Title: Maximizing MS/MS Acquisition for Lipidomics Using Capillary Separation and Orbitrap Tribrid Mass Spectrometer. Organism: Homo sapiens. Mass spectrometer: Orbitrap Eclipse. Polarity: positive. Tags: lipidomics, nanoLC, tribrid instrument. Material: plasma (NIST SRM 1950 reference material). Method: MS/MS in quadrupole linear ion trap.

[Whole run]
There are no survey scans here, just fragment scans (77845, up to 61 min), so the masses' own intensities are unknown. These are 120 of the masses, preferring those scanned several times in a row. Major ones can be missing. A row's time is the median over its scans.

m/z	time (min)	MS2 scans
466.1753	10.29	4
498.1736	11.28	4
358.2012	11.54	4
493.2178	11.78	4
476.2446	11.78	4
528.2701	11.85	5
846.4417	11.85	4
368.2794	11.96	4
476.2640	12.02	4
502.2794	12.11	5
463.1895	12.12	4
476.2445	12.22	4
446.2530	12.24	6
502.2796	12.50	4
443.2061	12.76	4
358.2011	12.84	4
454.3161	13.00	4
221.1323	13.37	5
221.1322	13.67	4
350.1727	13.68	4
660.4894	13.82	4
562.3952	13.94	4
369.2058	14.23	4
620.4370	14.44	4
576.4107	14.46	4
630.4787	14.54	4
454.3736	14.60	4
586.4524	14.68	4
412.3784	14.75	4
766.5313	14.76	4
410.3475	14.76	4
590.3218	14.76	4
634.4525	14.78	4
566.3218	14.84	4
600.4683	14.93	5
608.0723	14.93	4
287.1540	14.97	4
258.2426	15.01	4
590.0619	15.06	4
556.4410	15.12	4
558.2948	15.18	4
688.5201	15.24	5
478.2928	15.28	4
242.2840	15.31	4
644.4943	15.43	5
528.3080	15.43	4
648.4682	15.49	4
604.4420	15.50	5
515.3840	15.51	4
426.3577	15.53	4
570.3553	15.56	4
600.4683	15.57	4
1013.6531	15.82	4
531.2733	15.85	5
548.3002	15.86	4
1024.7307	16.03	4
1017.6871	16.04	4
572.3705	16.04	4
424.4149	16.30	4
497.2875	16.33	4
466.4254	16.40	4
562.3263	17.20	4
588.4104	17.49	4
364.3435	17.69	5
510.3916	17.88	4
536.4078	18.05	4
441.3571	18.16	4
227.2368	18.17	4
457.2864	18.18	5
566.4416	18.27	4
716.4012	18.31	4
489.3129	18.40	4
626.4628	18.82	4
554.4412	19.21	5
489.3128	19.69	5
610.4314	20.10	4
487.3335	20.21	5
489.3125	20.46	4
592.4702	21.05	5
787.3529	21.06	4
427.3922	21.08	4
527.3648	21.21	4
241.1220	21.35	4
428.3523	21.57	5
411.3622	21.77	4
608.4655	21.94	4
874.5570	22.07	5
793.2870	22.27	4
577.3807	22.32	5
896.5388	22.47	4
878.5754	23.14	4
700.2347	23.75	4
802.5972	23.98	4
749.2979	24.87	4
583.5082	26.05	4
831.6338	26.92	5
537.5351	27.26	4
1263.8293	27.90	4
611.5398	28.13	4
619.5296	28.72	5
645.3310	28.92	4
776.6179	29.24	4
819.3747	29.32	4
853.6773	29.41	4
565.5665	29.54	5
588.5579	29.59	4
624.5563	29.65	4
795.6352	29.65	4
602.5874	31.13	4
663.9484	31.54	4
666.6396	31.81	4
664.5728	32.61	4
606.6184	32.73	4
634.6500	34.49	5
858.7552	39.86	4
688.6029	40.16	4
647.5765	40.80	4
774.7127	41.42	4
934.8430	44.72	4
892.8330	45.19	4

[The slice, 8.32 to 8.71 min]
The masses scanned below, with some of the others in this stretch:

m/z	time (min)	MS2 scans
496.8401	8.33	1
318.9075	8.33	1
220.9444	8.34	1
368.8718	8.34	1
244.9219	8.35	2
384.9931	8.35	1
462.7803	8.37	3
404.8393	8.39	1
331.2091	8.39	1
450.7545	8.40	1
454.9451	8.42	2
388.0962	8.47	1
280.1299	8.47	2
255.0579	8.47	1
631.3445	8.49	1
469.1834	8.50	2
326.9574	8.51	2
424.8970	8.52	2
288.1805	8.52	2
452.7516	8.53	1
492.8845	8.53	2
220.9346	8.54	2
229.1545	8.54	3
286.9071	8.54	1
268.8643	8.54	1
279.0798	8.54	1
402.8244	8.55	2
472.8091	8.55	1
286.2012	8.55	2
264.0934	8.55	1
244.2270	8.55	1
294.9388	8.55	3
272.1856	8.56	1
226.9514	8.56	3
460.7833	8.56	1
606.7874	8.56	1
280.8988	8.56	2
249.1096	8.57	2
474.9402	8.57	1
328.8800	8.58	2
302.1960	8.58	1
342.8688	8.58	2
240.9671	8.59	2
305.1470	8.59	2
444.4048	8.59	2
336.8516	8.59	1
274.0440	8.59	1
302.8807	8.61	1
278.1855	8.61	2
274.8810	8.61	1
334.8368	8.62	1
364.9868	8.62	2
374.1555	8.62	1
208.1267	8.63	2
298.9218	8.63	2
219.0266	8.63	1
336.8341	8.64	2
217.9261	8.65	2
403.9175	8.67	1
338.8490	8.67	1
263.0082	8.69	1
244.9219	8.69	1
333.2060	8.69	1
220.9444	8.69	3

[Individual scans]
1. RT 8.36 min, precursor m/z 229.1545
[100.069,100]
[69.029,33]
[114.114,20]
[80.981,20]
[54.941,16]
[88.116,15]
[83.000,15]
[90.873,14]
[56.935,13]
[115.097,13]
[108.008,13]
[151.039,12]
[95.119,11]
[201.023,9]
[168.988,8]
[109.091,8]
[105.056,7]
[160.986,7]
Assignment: Ion formula probably C11H21N2O3+. A better scan would help confirm this.

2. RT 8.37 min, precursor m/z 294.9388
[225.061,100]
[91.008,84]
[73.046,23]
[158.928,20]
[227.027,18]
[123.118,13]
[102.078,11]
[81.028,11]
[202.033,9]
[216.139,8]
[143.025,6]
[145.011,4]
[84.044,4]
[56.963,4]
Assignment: Likely salt cluster ion. A better scan would help confirm this.

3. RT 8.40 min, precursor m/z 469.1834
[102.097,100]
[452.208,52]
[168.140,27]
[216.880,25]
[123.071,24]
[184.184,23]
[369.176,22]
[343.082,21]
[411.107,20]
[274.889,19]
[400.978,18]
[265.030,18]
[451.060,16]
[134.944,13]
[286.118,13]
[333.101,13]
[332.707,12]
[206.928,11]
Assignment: Ion formula probably C24H30NaO8+.

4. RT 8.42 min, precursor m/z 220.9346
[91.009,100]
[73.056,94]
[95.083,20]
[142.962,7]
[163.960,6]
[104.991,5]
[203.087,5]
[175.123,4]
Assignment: Likely siloxane background ion. A better scan would help confirm this.

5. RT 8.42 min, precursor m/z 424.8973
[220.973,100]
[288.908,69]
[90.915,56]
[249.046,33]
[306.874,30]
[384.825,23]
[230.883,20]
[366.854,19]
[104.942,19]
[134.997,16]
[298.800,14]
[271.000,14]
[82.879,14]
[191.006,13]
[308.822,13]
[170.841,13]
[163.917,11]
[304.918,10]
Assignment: Likely inorganic or metal-containing ion.

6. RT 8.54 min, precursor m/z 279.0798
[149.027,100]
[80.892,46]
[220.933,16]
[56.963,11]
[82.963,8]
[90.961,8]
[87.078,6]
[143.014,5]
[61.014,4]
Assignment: Ion formula probably C13H15N2O3S+.
Peak formulas, by exact mass:
- 149.027 C5H9O3S+

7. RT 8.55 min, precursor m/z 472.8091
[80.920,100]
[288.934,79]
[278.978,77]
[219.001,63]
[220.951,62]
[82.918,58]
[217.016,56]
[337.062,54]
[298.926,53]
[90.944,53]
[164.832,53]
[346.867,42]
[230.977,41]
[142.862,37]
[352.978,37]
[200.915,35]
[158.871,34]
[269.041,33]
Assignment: Likely inorganic or metal-containing ion.

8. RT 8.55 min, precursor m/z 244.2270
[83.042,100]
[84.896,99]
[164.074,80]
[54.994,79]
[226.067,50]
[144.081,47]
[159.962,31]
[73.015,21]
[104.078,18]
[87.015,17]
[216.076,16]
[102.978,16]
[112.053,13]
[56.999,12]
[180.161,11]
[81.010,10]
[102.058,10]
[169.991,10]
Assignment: Ion formula probably C14H30NO2+. Much of the strong signal is not assigned to this ion.

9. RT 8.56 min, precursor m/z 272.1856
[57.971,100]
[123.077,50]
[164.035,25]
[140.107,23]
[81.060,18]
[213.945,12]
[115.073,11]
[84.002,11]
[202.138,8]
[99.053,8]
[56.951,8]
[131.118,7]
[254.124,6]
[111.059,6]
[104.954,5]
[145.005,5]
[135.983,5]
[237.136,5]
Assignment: Ion formula probably C14H26NO4+. Much of the strong signal is not assigned to this ion.

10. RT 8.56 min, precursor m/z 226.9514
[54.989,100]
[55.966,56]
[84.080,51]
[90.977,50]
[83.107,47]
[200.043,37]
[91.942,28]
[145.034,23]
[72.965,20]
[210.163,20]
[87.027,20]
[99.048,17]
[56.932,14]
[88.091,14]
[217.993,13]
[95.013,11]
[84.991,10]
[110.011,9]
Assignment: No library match. No confident formula.

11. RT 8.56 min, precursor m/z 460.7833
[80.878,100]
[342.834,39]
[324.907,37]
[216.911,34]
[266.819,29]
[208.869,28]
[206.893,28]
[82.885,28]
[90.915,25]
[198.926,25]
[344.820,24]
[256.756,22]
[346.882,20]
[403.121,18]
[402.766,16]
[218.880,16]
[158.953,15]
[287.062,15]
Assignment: Likely inorganic or metal-containing ion.

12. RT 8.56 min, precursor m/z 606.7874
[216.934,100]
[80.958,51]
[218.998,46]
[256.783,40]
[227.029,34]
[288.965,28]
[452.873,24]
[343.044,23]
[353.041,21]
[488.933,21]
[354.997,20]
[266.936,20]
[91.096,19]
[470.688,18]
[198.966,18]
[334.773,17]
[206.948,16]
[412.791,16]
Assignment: Likely inorganic or metal-containing ion.

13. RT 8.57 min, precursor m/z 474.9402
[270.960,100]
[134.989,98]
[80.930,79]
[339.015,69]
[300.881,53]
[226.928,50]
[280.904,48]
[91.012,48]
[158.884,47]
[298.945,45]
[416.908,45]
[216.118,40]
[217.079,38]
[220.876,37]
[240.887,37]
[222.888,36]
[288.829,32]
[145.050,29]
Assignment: Likely inorganic or metal-containing ion.

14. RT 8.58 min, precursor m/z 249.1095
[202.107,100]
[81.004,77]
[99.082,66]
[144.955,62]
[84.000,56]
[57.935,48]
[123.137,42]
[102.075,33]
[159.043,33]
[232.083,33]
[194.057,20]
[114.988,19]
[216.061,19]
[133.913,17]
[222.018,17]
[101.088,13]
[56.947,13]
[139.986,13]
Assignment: Ion formula probably C12H18NaO4+. A better scan would help confirm this. Much of the strong signal is not assigned to this ion.

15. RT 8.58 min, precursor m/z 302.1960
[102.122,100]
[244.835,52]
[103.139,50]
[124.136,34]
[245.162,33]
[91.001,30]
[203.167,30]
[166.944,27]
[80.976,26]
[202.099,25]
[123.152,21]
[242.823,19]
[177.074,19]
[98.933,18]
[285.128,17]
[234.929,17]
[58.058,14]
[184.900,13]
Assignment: Ion formula probably C15H28NO5+. Much of the strong signal is not assigned to this ion.

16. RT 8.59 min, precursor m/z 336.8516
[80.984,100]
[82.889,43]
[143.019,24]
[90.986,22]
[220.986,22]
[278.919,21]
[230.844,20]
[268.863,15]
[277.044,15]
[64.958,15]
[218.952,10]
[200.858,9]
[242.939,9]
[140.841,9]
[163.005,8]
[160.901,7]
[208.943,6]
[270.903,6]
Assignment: Likely inorganic or metal-containing ion.

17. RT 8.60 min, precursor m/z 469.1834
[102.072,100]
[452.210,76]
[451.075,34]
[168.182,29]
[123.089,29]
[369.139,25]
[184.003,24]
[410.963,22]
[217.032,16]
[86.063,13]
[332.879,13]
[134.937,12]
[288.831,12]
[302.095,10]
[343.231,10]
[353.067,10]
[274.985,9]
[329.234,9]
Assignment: Ion formula probably C24H30NaO8+.

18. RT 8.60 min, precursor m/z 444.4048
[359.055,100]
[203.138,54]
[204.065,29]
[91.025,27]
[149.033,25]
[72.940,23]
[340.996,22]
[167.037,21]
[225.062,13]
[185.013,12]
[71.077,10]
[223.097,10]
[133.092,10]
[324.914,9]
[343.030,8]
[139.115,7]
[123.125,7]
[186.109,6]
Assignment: Ion formula probably C26H54NO4+. Much of the strong signal is not assigned to this ion.

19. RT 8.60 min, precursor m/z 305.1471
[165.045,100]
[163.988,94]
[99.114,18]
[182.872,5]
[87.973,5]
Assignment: Composition C14H22N2NaO4+; not identified further. A better scan would help confirm this. Much of the strong signal is not assigned to this ion.

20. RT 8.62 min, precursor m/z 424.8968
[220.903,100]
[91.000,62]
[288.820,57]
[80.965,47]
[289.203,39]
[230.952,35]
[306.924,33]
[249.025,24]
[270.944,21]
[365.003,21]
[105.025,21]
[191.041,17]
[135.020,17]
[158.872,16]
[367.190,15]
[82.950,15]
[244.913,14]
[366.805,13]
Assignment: Likely inorganic or metal-containing ion. A better scan would help confirm this.

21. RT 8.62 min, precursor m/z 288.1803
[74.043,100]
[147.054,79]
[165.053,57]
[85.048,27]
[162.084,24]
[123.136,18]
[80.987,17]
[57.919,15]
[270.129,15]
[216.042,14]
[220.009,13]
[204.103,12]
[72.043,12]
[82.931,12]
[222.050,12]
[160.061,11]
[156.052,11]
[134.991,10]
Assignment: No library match. No confident formula.

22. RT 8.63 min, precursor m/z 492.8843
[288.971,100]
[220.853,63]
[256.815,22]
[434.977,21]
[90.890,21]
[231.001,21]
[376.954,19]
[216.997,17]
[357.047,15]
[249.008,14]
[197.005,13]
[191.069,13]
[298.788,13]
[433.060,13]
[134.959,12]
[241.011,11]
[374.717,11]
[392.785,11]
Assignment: Likely inorganic or metal-containing ion.

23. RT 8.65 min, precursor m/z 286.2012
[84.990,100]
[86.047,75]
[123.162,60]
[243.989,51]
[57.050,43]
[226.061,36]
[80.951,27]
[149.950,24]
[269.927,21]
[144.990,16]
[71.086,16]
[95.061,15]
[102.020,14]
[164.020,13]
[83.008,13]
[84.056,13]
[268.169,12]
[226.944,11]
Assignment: Ion formula probably C15H28NO4+. Much of the strong signal is not assigned to this ion.

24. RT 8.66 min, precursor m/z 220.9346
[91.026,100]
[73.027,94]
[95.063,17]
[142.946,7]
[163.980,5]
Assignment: Likely siloxane background ion. A better scan would help confirm this.

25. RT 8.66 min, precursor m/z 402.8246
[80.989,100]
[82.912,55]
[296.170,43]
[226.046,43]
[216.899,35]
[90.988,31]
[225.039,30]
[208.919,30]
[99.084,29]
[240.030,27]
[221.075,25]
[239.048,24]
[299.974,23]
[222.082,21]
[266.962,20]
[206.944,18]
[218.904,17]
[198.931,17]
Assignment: Likely inorganic or metal-containing ion. A better scan would help confirm this.

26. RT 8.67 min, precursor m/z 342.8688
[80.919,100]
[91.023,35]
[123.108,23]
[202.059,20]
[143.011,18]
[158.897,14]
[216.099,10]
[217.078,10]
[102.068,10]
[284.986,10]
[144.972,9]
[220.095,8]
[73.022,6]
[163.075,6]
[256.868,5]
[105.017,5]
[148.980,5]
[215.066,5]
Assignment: Likely salt cluster ion: C3H3O6Cl2Na6+. A better scan would help confirm this.

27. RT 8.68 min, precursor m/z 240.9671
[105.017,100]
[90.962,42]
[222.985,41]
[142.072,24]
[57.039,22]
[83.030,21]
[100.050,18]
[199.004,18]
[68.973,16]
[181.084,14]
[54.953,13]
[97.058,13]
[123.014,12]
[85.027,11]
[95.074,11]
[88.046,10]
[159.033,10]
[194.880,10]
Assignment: Likely salt cluster ion: C4H3O4F3Na3+. A better scan would help confirm this.

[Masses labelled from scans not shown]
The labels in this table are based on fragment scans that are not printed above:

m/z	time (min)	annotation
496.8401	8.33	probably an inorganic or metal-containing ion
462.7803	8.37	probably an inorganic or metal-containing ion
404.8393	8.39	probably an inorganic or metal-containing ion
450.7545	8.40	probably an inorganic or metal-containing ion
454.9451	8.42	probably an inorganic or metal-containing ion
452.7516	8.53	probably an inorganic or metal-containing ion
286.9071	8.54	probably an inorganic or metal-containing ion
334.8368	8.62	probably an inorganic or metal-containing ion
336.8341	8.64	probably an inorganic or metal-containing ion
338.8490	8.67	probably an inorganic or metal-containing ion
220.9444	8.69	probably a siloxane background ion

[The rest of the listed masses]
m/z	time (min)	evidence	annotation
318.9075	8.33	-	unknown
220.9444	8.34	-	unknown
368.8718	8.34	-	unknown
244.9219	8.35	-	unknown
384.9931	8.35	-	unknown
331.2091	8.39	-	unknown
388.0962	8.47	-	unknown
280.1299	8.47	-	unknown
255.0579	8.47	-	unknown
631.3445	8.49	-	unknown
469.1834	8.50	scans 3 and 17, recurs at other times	tentatively C24H30NaO8+ (perhaps background, or a peak's tail)
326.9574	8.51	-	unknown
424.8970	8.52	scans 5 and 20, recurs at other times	probably an inorganic or metal-containing ion (perhaps background, or a peak's tail)
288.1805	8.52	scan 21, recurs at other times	unknown (perhaps background, or a peak's tail)
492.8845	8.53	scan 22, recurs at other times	probably an inorganic or metal-containing ion (perhaps background, or a peak's tail)
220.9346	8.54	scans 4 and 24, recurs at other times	probably a siloxane background ion (perhaps background, or a peak's tail)
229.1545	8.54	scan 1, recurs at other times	tentatively C11H21N2O3+ (perhaps background, or a peak's tail)
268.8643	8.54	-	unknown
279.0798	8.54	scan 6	tentatively C13H15N2O3S+
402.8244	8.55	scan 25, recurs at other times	probably an inorganic or metal-containing ion (perhaps background, or a peak's tail)
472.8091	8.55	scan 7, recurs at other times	probably an inorganic or metal-containing ion (perhaps background, or a peak's tail)
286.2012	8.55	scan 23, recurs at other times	tentatively C15H28NO4+ (the spectrum may be mixed) (perhaps background, or a peak's tail)
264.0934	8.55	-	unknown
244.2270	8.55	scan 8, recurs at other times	tentatively C14H30NO2+ (the spectrum may be mixed) (perhaps background, or a peak's tail)
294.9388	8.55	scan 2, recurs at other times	probably a salt cluster ion (perhaps background, or a peak's tail)
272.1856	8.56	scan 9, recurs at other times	tentatively C14H26NO4+ (the spectrum may be mixed) (perhaps background, or a peak's tail)
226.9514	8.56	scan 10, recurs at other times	unknown (perhaps background, or a peak's tail)
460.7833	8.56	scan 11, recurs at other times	probably an inorganic or metal-containing ion (perhaps background, or a peak's tail)
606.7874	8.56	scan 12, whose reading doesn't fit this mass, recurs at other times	unknown (perhaps background, or a peak's tail)
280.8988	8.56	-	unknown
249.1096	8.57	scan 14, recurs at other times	tentatively C12H18NaO4+ (the spectrum may be mixed) (perhaps background, or a peak's tail)
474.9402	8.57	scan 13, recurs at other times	probably an inorganic or metal-containing ion (perhaps background, or a peak's tail)
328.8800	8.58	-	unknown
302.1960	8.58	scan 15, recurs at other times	tentatively C15H28NO5+ (the spectrum may be mixed) (perhaps background, or a peak's tail)
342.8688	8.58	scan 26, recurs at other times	probably a salt cluster ion (perhaps background, or a peak's tail)
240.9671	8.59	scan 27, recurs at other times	probably a salt cluster ion (perhaps background, or a peak's tail)
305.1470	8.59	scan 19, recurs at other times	probably C14H22N2NaO4+ (the spectrum may be mixed) (perhaps background, or a peak's tail)
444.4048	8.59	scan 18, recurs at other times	tentatively C26H54NO4+ (the spectrum may be mixed) (perhaps background, or a peak's tail)
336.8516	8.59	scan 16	probably an inorganic or metal-containing ion
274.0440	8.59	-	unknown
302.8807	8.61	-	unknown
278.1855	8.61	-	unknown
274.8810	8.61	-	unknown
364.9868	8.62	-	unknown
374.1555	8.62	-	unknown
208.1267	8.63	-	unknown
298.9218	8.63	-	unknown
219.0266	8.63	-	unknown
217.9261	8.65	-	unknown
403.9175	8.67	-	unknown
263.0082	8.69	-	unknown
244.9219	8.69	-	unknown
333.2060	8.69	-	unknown